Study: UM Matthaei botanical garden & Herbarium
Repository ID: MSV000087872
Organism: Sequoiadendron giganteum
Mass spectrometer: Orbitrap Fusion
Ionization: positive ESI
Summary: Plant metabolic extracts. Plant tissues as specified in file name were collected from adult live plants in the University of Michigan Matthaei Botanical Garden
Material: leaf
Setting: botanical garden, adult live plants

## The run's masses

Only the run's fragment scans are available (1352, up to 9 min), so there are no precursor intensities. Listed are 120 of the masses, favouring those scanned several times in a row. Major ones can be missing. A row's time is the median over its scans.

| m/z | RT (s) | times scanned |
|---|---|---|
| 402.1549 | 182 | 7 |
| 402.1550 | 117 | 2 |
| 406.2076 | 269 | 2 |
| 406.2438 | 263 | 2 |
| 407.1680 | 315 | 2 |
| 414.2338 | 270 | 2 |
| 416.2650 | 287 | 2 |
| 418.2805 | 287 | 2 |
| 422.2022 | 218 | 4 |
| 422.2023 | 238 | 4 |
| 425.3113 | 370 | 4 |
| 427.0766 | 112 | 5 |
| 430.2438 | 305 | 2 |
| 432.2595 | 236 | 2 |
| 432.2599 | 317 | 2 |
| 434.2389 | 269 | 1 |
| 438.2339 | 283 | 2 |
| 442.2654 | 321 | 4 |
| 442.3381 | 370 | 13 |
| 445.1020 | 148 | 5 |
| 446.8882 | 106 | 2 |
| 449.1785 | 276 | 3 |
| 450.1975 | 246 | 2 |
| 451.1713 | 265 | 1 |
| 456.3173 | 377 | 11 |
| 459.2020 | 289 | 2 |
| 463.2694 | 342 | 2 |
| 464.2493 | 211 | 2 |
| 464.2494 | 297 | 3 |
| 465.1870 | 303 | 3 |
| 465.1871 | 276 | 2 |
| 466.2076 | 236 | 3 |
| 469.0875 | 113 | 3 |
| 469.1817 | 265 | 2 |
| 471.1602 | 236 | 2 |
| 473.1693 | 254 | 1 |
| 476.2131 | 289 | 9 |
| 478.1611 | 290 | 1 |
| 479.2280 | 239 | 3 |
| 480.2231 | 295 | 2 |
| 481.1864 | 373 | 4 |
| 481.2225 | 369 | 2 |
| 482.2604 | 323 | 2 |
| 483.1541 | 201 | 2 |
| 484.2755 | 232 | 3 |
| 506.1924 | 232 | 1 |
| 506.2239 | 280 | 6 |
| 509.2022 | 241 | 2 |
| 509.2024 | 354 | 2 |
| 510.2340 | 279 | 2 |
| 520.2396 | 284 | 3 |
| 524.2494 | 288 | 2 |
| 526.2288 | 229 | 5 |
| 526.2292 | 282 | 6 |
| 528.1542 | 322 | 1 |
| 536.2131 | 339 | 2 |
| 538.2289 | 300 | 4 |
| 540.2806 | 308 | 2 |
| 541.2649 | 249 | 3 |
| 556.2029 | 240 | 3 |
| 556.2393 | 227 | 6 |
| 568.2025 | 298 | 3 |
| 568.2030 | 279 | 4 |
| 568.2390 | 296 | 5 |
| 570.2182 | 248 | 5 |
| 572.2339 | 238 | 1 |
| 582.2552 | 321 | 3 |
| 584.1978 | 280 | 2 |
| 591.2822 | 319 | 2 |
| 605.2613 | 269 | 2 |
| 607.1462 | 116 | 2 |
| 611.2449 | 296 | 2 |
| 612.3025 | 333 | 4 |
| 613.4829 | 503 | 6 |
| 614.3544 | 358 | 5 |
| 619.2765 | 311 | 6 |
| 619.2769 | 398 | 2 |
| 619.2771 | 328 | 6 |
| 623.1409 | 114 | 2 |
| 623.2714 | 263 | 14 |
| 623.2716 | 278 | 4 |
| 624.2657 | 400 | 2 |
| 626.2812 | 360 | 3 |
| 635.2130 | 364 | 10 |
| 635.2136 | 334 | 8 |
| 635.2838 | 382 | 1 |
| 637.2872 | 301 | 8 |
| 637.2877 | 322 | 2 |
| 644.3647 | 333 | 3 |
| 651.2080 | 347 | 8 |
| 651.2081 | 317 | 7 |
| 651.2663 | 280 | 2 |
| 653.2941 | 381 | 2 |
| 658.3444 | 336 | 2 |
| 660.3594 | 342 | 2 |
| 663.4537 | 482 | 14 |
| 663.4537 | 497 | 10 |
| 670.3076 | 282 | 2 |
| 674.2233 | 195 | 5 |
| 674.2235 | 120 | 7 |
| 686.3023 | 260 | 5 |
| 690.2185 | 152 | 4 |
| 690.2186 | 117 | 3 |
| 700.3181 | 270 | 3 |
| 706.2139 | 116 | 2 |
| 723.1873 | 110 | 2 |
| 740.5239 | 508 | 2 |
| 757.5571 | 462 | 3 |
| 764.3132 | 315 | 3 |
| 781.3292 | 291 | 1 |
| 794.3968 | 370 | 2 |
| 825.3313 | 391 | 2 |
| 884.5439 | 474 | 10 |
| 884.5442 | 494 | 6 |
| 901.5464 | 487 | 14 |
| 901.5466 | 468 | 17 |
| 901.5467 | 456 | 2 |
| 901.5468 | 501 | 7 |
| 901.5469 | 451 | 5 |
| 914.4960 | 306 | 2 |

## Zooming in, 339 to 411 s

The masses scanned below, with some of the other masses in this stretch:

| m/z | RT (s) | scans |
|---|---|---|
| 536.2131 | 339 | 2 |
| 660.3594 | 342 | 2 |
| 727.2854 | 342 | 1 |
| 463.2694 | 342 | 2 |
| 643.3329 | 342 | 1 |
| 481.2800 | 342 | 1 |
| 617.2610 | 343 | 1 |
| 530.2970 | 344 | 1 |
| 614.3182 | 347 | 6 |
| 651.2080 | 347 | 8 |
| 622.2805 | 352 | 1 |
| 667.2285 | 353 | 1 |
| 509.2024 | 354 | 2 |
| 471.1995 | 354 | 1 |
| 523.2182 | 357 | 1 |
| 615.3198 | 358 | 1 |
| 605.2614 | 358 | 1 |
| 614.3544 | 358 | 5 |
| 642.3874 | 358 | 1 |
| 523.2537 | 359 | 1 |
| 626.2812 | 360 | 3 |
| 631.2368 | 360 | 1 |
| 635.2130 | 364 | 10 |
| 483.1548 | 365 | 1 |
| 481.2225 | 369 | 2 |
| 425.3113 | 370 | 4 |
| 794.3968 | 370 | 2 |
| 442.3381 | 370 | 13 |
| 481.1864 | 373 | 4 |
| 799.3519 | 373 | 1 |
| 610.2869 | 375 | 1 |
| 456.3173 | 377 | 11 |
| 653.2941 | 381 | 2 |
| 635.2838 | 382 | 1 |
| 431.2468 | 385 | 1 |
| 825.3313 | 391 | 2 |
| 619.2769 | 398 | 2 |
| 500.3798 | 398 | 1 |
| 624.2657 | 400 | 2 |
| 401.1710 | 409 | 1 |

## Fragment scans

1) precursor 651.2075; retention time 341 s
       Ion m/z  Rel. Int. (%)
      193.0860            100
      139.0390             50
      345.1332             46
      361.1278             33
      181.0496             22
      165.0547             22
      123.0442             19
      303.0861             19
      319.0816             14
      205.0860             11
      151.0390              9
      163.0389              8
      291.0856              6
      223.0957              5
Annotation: Likely formula C34H34O13 ([M+H]+, ion C34H35O13+). Confidence 0.99. Likely class: Flavonoids.
Fragment ions:
- m/z 123.0442 C7H7O2+
- m/z 139.0390 C7H7O3+
- m/z 151.0390 C8H7O3+
- m/z 163.0389 C9H7O3+
- m/z 165.0547 C9H9O3+
- m/z 181.0496 C9H9O4+
- m/z 193.0860 C11H13O3+
- m/z 205.0860 C12H13O3+
- m/z 291.0856 C15H15O6+
- m/z 303.0861 C16H15O6+
- m/z 319.0816 C16H15O7+
- m/z 345.1332 C19H21O6+
- m/z 361.1278 C19H21O7+

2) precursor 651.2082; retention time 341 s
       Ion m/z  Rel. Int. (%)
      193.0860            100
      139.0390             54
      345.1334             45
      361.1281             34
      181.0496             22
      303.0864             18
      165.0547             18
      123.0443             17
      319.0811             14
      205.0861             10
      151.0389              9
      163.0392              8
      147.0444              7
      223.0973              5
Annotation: Likely formula C34H34O13 ([M+H]+, ion C34H35O13+). Confidence 0.99.
Fragment ions:
- m/z 123.0443 C7H7O2+
- m/z 139.0390 C7H7O3+
- m/z 147.0444 C9H7O2+
- m/z 151.0389 C8H7O3+
- m/z 163.0392 C9H7O3+
- m/z 165.0547 C9H9O3+
- m/z 181.0496 C9H9O4+
- m/z 193.0860 C11H13O3+
- m/z 205.0861 C12H13O3+
- m/z 223.0973 C12H15O4+
- m/z 303.0864 C16H15O6+
- m/z 319.0811 C16H15O7+
- m/z 345.1334 C19H21O6+
- m/z 361.1281 C19H21O7+

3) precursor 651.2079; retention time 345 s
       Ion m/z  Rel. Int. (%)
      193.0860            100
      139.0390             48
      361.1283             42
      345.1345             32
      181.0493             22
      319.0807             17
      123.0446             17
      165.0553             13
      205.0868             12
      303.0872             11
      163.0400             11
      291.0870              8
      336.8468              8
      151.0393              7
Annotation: Likely formula C34H34O13 ([M+H]+, ion C34H35O13+). Confidence 0.97.
Fragment ions:
- m/z 123.0446 C7H7O2+
- m/z 139.0390 C7H7O3+
- m/z 151.0393 C8H7O3+
- m/z 163.0400 C9H7O3+
- m/z 165.0553 C9H9O3+
- m/z 181.0493 C9H9O4+
- m/z 193.0860 C11H13O3+
- m/z 205.0868 C12H13O3+
- m/z 291.0870 C15H15O6+
- m/z 303.0872 C16H15O6+
- m/z 319.0807 C16H15O7+
- m/z 345.1345 C19H21O6+
- m/z 361.1283 C19H21O7+

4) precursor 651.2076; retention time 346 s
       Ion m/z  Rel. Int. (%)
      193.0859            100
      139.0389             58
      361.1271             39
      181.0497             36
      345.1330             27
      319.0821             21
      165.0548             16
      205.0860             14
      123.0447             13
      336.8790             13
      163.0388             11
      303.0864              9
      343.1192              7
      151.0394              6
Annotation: Likely formula C34H34O13 ([M+H]+, ion C34H35O13+). Confidence 0.96.
Fragment ions:
- m/z 123.0447 C7H7O2+
- m/z 139.0389 C7H7O3+
- m/z 151.0394 C8H7O3+
- m/z 163.0388 C9H7O3+
- m/z 165.0548 C9H9O3+
- m/z 181.0497 C9H9O4+
- m/z 193.0859 C11H13O3+
- m/z 205.0860 C12H13O3+
- m/z 303.0864 C16H15O6+
- m/z 319.0821 C16H15O7+
- m/z 343.1192 C19H19O6+
- m/z 345.1330 C19H21O6+

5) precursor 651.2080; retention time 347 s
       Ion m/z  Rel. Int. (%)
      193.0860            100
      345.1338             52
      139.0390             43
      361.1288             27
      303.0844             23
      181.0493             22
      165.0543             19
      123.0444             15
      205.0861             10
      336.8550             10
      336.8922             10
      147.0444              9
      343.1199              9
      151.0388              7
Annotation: Likely formula C34H34O13 ([M+H]+, ion C34H35O13+). Confidence 0.98. Likely class: Flavonoids.
Fragment ions:
- m/z 123.0444 C7H7O2+
- m/z 139.0390 C7H7O3+
- m/z 147.0444 C9H7O2+
- m/z 151.0388 C8H7O3+
- m/z 165.0543 C9H9O3+
- m/z 181.0493 C9H9O4+
- m/z 193.0860 C11H13O3+
- m/z 205.0861 C12H13O3+
- m/z 345.1338 C19H21O6+
- m/z 361.1288 C19H21O7+

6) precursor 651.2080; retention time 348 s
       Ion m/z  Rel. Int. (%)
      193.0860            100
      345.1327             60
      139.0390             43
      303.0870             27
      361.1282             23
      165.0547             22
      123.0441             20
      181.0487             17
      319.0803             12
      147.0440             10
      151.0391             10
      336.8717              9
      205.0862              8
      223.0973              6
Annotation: Likely formula C34H34O13 ([M+H]+, ion C34H35O13+). Confidence 0.99.
Fragment ions:
- m/z 123.0441 C7H7O2+
- m/z 139.0390 C7H7O3+
- m/z 147.0440 C9H7O2+
- m/z 151.0391 C8H7O3+
- m/z 165.0547 C9H9O3+
- m/z 193.0860 C11H13O3+
- m/z 205.0862 C12H13O3+
- m/z 223.0973 C12H15O4+
- m/z 303.0870 C16H15O6+
- m/z 345.1327 C19H21O6+
- m/z 361.1282 C19H21O7+

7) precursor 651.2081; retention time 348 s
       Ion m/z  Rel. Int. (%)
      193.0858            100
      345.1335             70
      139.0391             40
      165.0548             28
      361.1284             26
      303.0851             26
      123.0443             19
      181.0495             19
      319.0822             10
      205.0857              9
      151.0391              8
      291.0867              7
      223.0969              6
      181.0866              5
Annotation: Likely formula C34H34O13 ([M+H]+, ion C34H35O13+). Confidence 0.99. Likely class: Flavonoids.
Fragment ions:
- m/z 123.0443 C7H7O2+
- m/z 139.0391 C7H7O3+
- m/z 151.0391 C8H7O3+
- m/z 165.0548 C9H9O3+
- m/z 181.0495 C9H9O4+
- m/z 181.0866 C10H13O3+
- m/z 193.0858 C11H13O3+
- m/z 205.0857 C12H13O3+
- m/z 223.0969 C12H15O4+
- m/z 291.0867 C15H15O6+
- m/z 319.0822 C16H15O7+
- m/z 345.1335 C19H21O6+
- m/z 361.1284 C19H21O7+

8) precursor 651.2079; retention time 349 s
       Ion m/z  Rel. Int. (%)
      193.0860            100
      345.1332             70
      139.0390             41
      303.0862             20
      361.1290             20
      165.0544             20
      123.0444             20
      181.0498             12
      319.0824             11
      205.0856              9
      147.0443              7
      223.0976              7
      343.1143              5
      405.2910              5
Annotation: Likely formula C34H34O13 ([M+H]+, ion C34H35O13+). Confidence 0.99.
Fragment ions:
- m/z 123.0444 C7H7O2+
- m/z 139.0390 C7H7O3+
- m/z 147.0443 C9H7O2+
- m/z 165.0544 C9H9O3+
- m/z 181.0498 C9H9O4+
- m/z 193.0860 C11H13O3+
- m/z 205.0856 C12H13O3+
- m/z 223.0976 C12H15O4+
- m/z 303.0862 C16H15O6+
- m/z 319.0824 C16H15O7+
- m/z 345.1332 C19H21O6+
- m/z 361.1290 C19H21O7+

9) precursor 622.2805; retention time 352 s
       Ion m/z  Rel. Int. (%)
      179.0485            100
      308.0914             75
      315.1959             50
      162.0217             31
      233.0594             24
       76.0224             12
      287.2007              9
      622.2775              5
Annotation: Tentative composition C30H44N3O9S+. Confidence 0.68.
Fragment ions:
- m/z 76.0224 C2H6NS+
- m/z 162.0217 C5H8NO3S+
- m/z 287.2007 C19H27O2+
- m/z 315.1959 C20H27O3+
- m/z 622.2775 precursor

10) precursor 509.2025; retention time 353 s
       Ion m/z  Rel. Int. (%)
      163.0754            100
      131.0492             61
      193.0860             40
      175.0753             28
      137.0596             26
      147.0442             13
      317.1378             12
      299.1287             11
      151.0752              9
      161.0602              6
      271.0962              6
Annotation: The ion is C25H33O11+. Confidence 1.00.
Fragment ions:
- m/z 131.0492 C9H7O+
- m/z 137.0596 C8H9O2+
- m/z 147.0442 C9H7O2+
- m/z 151.0752 C9H11O2+
- m/z 161.0602 C10H9O2+
- m/z 163.0754 C10H11O2+
- m/z 175.0753 C11H11O2+
- m/z 193.0860 C11H13O3+
- m/z 271.0962 C16H15O4+
- m/z 299.1287 C18H19O4+
- m/z 317.1378 C18H21O5+

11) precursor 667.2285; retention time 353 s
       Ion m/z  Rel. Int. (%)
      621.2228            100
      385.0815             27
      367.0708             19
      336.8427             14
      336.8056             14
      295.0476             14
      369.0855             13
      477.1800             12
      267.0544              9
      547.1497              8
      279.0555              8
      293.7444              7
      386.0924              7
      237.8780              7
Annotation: Precursor loses CH2O2 to 621.2228. Ranked ion formulas (unconfirmed): C29H39N4O12S+ 0.28.

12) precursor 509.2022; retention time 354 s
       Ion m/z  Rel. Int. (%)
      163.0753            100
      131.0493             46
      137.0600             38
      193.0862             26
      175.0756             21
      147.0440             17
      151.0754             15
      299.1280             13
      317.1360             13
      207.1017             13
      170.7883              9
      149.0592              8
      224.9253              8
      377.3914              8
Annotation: The ion is C25H33O11+. Confidence 1.00.
Fragment ions:
- m/z 131.0493 C9H7O+
- m/z 137.0600 C8H9O2+
- m/z 147.0440 C9H7O2+
- m/z 149.0592 C9H9O2+
- m/z 151.0754 C9H11O2+
- m/z 163.0753 C10H11O2+
- m/z 175.0756 C11H11O2+
- m/z 193.0862 C11H13O3+
- m/z 207.1017 C12H15O3+
- m/z 299.1280 C18H19O4+

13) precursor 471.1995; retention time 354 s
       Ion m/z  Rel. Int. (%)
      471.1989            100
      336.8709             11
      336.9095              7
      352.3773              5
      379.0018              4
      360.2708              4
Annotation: Tentative composition C24H32NaO8+.

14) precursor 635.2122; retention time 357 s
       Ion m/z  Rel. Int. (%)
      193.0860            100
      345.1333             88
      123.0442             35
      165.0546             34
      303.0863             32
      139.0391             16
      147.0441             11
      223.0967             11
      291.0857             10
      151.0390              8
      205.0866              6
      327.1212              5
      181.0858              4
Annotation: Likely formula C34H34O12 ([M+H]+, ion C34H35O12+). Confidence 0.99.
Fragment ions:
- m/z 123.0442 C7H7O2+
- m/z 139.0391 C7H7O3+
- m/z 147.0441 C9H7O2+
- m/z 151.0390 C8H7O3+
- m/z 165.0546 C9H9O3+
- m/z 181.0858 C10H13O3+
- m/z 193.0860 C11H13O3+
- m/z 205.0866 C12H13O3+
- m/z 223.0967 C12H15O4+
- m/z 291.0857 C15H15O6+
- m/z 303.0863 C16H15O6+
- m/z 345.1333 C19H21O6+

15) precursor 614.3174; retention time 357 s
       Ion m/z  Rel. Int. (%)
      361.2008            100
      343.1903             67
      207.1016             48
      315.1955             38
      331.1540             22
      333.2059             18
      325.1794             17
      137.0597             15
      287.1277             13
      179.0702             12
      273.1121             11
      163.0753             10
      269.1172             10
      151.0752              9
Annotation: Tentative composition C30H48NO12+. Confidence 0.77.
Fragment ions:
- m/z 137.0597 C8H9O2+
- m/z 151.0752 C9H11O2+
- m/z 163.0753 C10H11O2+
- m/z 179.0702 C10H11O3+
- m/z 207.1016 C12H15O3+
- m/z 269.1172 C17H17O3+
- m/z 273.1121 C16H17O4+
- m/z 287.1277 C17H19O4+
- m/z 315.1955 C20H27O3+
- m/z 325.1794 C21H25O3+
- m/z 331.1540 C19H23O5+
- m/z 333.2059 C20H29O4+
- m/z 343.1903 C21H27O4+
- m/z 361.2008 C21H29O5+

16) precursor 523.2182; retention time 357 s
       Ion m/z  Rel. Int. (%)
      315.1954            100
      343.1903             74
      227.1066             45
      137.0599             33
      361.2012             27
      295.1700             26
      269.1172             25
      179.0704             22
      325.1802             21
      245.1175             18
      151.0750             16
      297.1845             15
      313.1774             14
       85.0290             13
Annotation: Tentative composition C26H35O11+. Confidence 0.83.
Fragment ions:
- m/z 85.0290 C4H5O2+
- m/z 137.0599 C8H9O2+
- m/z 151.0750 C9H11O2+
- m/z 179.0704 C10H11O3+
- m/z 227.1066 C15H15O2+
- m/z 245.1175 C15H17O3+
- m/z 269.1172 C17H17O3+
- m/z 295.1700 C20H23O2+
- m/z 297.1845 C20H25O2+
- m/z 315.1954 C20H27O3+
- m/z 325.1802 C21H25O3+
- m/z 343.1903 C21H27O4+
- m/z 361.2012 C21H29O5+

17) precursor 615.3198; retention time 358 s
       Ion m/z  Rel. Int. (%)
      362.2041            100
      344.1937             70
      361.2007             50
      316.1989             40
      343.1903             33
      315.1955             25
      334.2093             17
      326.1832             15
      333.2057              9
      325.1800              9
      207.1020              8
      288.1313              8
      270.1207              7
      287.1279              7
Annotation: Tentative composition C30H48NO12+. What was isolated is the M+1 isotope of that ion.

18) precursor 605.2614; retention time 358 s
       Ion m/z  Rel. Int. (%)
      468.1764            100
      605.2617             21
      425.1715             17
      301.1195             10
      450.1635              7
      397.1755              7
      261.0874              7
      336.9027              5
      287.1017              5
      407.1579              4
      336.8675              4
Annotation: Likely formula C32H36N4O8 ([M+H]+, ion C32H37N4O8+). Confidence 0.80.
Fragment ions:
- m/z 261.0874 C13H13N2O4+
- m/z 301.1195 C16H17N2O4+
- m/z 397.1755 C22H25N2O5+
- m/z 425.1715 C23H25N2O6+
- m/z 468.1764 C24H26N3O7+
- m/z 605.2617 precursor

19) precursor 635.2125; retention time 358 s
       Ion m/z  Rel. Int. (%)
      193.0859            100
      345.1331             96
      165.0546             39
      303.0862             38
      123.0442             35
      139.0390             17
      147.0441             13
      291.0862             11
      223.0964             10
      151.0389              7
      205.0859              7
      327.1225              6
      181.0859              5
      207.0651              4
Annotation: Likely formula C34H34O12 ([M+H]+, ion C34H35O12+). Confidence 0.99.
Fragment ions:
- m/z 123.0442 C7H7O2+
- m/z 139.0390 C7H7O3+
- m/z 147.0441 C9H7O2+
- m/z 151.0389 C8H7O3+
- m/z 165.0546 C9H9O3+
- m/z 181.0859 C10H13O3+
- m/z 193.0859 C11H13O3+
- m/z 205.0859 C12H13O3+
- m/z 207.0651 C11H11O4+
- m/z 223.0964 C12H15O4+
- m/z 291.0862 C15H15O6+
- m/z 303.0862 C16H15O6+
- m/z 327.1225 C19H19O5+
- m/z 345.1331 C19H21O6+

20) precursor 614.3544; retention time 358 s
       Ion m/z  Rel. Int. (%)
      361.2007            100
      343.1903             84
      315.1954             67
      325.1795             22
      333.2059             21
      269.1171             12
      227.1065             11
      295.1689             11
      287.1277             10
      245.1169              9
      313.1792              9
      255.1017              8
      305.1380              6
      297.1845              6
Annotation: Likely formula C31H48O11 ([M+NH4]+, ion C31H52NO11+). Confidence 0.89.
Fragment ions:
- m/z 227.1065 C15H15O2+
- m/z 245.1169 C15H17O3+
- m/z 255.1017 C16H15O3+
- m/z 269.1171 C17H17O3+
- m/z 287.1277 C17H19O4+
- m/z 295.1689 C20H23O2+
- m/z 297.1845 C20H25O2+
- m/z 305.1380 C17H21O5+
- m/z 313.1792 C20H25O3+
- m/z 315.1954 C20H27O3+
- m/z 325.1795 C21H25O3+
- m/z 333.2059 C20H29O4+
- m/z 361.2007 C21H29O5+

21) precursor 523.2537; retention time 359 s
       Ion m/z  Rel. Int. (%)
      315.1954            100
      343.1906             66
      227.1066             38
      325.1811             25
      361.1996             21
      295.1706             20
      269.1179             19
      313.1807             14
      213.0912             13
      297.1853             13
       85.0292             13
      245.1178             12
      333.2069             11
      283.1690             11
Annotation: Likely formula C27H38O10 ([M+H]+, ion C27H39O10+). Confidence 0.77.
Fragment ions:
- m/z 85.0292 C4H5O2+
- m/z 213.0912 C14H13O2+
- m/z 227.1066 C15H15O2+
- m/z 245.1178 C15H17O3+
- m/z 269.1179 C17H17O3+
- m/z 283.1690 C19H23O2+
- m/z 295.1706 C20H23O2+
- m/z 297.1853 C20H25O2+
- m/z 313.1807 C20H25O3+
- m/z 315.1954 C20H27O3+
- m/z 325.1811 C21H25O3+
- m/z 333.2069 C20H29O4+
- m/z 343.1906 C21H27O4+

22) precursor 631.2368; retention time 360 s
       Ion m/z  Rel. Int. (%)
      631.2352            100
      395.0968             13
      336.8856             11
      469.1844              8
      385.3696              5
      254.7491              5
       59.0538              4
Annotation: The ion is C30H40NaO13+.

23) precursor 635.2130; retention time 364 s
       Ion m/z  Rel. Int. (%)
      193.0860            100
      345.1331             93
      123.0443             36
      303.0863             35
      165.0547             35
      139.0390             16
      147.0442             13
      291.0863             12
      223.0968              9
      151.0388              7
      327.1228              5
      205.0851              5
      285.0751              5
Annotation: Likely formula C34H34O12 ([M+H]+, ion C34H35O12+). Confidence 0.99.
Fragment ions:
- m/z 123.0443 C7H7O2+
- m/z 139.0390 C7H7O3+
- m/z 147.0442 C9H7O2+
- m/z 151.0388 C8H7O3+
- m/z 165.0547 C9H9O3+
- m/z 193.0860 C11H13O3+
- m/z 223.0968 C12H15O4+
- m/z 285.0751 C16H13O5+
- m/z 291.0863 C15H15O6+
- m/z 303.0863 C16H15O6+
- m/z 327.1228 C19H19O5+
- m/z 345.1331 C19H21O6+

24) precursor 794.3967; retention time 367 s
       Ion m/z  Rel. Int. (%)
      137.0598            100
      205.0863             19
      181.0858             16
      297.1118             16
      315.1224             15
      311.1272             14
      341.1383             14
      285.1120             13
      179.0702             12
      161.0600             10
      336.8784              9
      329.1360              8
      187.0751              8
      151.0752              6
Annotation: Tentative composition C40H60NO15+. Confidence 0.51.
Fragment ions:
- m/z 137.0598 C8H9O2+
- m/z 151.0752 C9H11O2+
- m/z 161.0600 C10H9O2+
- m/z 179.0702 C10H11O3+
- m/z 181.0858 C10H13O3+
- m/z 187.0751 C12H11O2+
- m/z 205.0863 C12H13O3+
- m/z 285.1120 C17H17O4+
- m/z 297.1118 C18H17O4+
- m/z 311.1272 C19H19O4+
- m/z 315.1224 C18H19O5+
- m/z 341.1383 C20H21O5+

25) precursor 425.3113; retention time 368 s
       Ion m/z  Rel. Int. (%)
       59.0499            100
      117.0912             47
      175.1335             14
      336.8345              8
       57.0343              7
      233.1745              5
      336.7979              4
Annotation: Level 2: PPG (7) | C21H44O8 | [M+H]+ | CC(O)COC(C)COC(C)COC(C)COC(C)COC(C)COC(C)CO.
Fragment ions:
- m/z 57.0343 C3H5O+
- m/z 59.0499 C3H7O+
- m/z 117.0912 C6H13O2+
- m/z 175.1335 C9H19O3+
- m/z 233.1745 C12H25O4+

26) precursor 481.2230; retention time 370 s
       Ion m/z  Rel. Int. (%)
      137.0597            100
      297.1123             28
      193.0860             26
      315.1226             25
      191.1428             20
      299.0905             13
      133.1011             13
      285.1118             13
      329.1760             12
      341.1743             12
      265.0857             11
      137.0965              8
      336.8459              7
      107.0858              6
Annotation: Tentative composition C28H33O7+. Confidence 0.66.
Fragment ions:
- m/z 107.0858 C8H11+
- m/z 133.1011 C10H13+
- m/z 137.0597 C8H9O2+
- m/z 137.0965 C9H13O+
- m/z 191.1428 C13H19O+
- m/z 193.0860 C11H13O3+
- m/z 265.0857 C17H13O3+
- m/z 285.1118 C17H17O4+
- m/z 297.1123 C18H17O4+
- m/z 315.1226 C18H19O5+
- m/z 329.1760 C20H25O4+
- m/z 341.1743 C21H25O4+

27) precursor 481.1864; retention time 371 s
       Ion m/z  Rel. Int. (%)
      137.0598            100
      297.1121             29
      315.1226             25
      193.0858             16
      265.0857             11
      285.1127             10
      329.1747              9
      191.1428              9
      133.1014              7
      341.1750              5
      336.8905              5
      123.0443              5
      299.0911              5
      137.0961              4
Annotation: Tentative composition C27H29O8+. Confidence 0.86.
Fragment ions:
- m/z 123.0443 C7H7O2+
- m/z 133.1014 C10H13+
- m/z 137.0598 C8H9O2+
- m/z 137.0961 C9H13O+
- m/z 191.1428 C13H19O+
- m/z 193.0858 C11H13O3+
- m/z 265.0857 C17H13O3+
- m/z 285.1127 C17H17O4+
- m/z 297.1121 C18H17O4+
- m/z 299.0911 C17H15O5+
- m/z 315.1226 C18H19O5+
- m/z 329.1747 C20H25O4+
- m/z 341.1750 C21H25O4+

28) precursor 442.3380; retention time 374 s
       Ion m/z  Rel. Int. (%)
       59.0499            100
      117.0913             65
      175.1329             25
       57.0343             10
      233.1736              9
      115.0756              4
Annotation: Appears at about the same time as scan 25, and together they fit one molecule, C21H44O8, as [M+H]+ there and [M+NH4]+ here. [M+NH4]+ of C21H44O8, probably PPG (7), CC(O)COC(C)COC(C)COC(C)COC(C)COC(C)COC(C)CO. Confidence 0.86. Likely class: Organooxygen compounds.
Possible structures for C21H44O8 [M+NH4]+ (probability):
- 86% PPG (7), CC(O)COC(C)COC(C)COC(C)COC(C)COC(C)COC(C)CO
- 3% CC(O)COCC(C)OCC(C)OCC(C)OCC(C)OCC(C)OCC(C)O
- 11% something else
Fragment ions:
- m/z 57.0343 C3H5O+
- m/z 59.0499 C3H7O+
- m/z 115.0756 C6H11O2+
- m/z 117.0913 C6H13O2+
- m/z 175.1329 C9H19O3+

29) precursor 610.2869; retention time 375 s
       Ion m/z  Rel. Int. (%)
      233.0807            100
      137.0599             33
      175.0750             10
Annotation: Ranked ion formulas (unconfirmed): C30H44NO12+ 0.61. If C30H44NO12+: fragments: 233.0807 C13H13O4+, 175.0750 C11H11O2+, 137.0599 C8H9O2+.

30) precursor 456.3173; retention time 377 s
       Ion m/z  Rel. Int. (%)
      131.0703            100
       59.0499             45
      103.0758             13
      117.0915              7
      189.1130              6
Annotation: Likely formula C21H42O9 ([M+NH4]+, ion C21H46NO9+). Confidence 0.99.
Possible structures for C21H42O9 [M+NH4]+ (probability):
- 15% CC(O)COC(C)COC(C)COC(C)COC(C)COC(C)COC(C)C(=O)O (in silico)
- 5% CC(O)COC(C)COC(C)COC(C)COC(C)COC(C)COCCC(=O)O
- 80% something else
Fragment ions:
- m/z 59.0499 C3H7O+
- m/z 103.0758 C5H11O2+
- m/z 117.0915 C6H13O2+
- m/z 131.0703 C6H11O3+
- m/z 189.1130 C9H17O4+

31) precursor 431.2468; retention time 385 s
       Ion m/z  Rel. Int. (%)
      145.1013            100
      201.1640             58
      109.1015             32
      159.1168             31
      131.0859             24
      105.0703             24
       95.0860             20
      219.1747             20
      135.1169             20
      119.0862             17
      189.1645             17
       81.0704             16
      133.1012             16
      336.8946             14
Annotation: Low-mass fragments fit 159.1168 C12H15+, 145.1013 C11H13+, 135.1169 C10H15+, 133.1012 C10H13+, 131.0859 C10H11+, 119.0862 C9H11+, 109.1015 C8H13+, 105.0703 C8H9+, 95.0860 C7H11+, 81.0704 C6H9+. Ranked ion formulas (unconfirmed): C22H39O6S+ 0.44.

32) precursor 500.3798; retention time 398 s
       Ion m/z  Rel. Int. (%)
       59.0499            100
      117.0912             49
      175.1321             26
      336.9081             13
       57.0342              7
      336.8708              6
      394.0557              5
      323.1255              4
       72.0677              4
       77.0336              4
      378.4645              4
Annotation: [M+NH4]+ of C24H50O9, probably PPG (8), CC(O)COC(C)COC(C)COC(C)COC(C)COC(C)COC(C)COC(C)CO. Confidence 0.71.
Possible structures for C24H50O9 [M+NH4]+ (probability):
- 71% PPG (8), CC(O)COC(C)COC(C)COC(C)COC(C)COC(C)COC(C)COC(C)CO
- 6% CC(O)COC(C)COC(C)COC(C)COCC(C)OCC(C)OCC(C)OCC(C)O
- 23% something else
Fragment ions:
- m/z 57.0342 C3H5O+
- m/z 59.0499 C3H7O+
- m/z 117.0912 C6H13O2+
- m/z 175.1321 C9H19O3+

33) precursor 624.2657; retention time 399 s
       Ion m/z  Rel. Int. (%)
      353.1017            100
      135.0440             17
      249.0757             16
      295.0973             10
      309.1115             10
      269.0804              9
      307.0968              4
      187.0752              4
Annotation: Likely formula C30H38O13 ([M+NH4]+, ion C30H42NO13+). Some main peaks are unassigned, so the spectrum may be mixed.

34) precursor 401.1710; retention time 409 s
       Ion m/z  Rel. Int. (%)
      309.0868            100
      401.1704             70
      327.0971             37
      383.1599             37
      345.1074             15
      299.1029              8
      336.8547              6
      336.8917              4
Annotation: Likely formula C21H24N2O6 ([M+H]+, ion C21H25N2O6+).

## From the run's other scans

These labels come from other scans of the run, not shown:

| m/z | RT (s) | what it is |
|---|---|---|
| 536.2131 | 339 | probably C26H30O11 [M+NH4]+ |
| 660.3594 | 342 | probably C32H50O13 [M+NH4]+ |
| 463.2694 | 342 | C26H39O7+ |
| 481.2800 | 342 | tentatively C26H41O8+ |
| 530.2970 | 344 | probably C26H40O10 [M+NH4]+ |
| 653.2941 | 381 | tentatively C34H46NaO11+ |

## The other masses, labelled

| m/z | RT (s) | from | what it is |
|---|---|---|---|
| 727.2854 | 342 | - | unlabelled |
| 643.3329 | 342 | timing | probably [M+H]+ of the molecule that gives 660.3594 (C32H50O13) |
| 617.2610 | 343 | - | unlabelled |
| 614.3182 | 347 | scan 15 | tentatively C30H48NO12+ |
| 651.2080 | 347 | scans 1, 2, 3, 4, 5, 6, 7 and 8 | probably C34H34O13 [M+H]+ |
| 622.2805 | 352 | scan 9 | tentatively C30H44N3O9S+ |
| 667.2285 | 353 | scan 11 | unlabelled |
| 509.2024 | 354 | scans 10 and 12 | C25H33O11+ |
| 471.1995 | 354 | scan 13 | tentatively C24H32NaO8+ |
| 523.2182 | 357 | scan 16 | tentatively C26H35O11+ |
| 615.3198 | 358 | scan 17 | perhaps an isotope peak of C30H48NO12+ |
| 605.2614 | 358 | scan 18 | probably C32H36N4O8 [M+H]+ |
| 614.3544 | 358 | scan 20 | probably C31H48O11 [M+NH4]+ |
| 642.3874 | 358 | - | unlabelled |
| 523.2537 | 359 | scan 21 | probably C27H38O10 [M+H]+ |
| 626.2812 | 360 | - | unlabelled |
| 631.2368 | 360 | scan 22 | probably C30H40NaO13+ |
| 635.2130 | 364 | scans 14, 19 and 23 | probably C34H34O12 [M+H]+ |
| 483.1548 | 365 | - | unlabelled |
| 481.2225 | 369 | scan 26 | tentatively C28H33O7+ |
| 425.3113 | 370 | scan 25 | putatively PPG (7), C21H44O8 [M+H]+, usually a lab contaminant |
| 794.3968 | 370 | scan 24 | tentatively C40H60NO15+ |
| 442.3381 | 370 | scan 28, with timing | probably [M+NH4]+ of the molecule that gives 425.3113 (putatively PPG (7)), usually a lab contaminant |
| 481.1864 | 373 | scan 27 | tentatively C27H29O8+ |
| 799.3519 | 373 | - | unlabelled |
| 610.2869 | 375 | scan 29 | unlabelled |
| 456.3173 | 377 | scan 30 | probably C21H42O9 [M+NH4]+ |
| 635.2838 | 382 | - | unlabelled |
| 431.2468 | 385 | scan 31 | unlabelled |
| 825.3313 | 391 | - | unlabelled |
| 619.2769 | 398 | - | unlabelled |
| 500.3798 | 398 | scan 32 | likely PPG (8), C24H50O9 [M+NH4]+, usually a lab contaminant |
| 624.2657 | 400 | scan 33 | probably C30H38O13 [M+NH4]+ (the spectrum may be mixed) |
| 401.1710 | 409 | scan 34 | probably C21H24N2O6 [M+H]+ |

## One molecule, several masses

- At 342 s, 2 masses probably come from one molecule, C32H50O13: 660.3594 [M+NH4]+ and 643.3329 [M+H]+.
- At 370 s, 2 masses probably come from one molecule, putatively PPG (7) (C21H44O8), usually a lab contaminant: 425.3113 [M+H]+ and 442.3381 [M+NH4]+.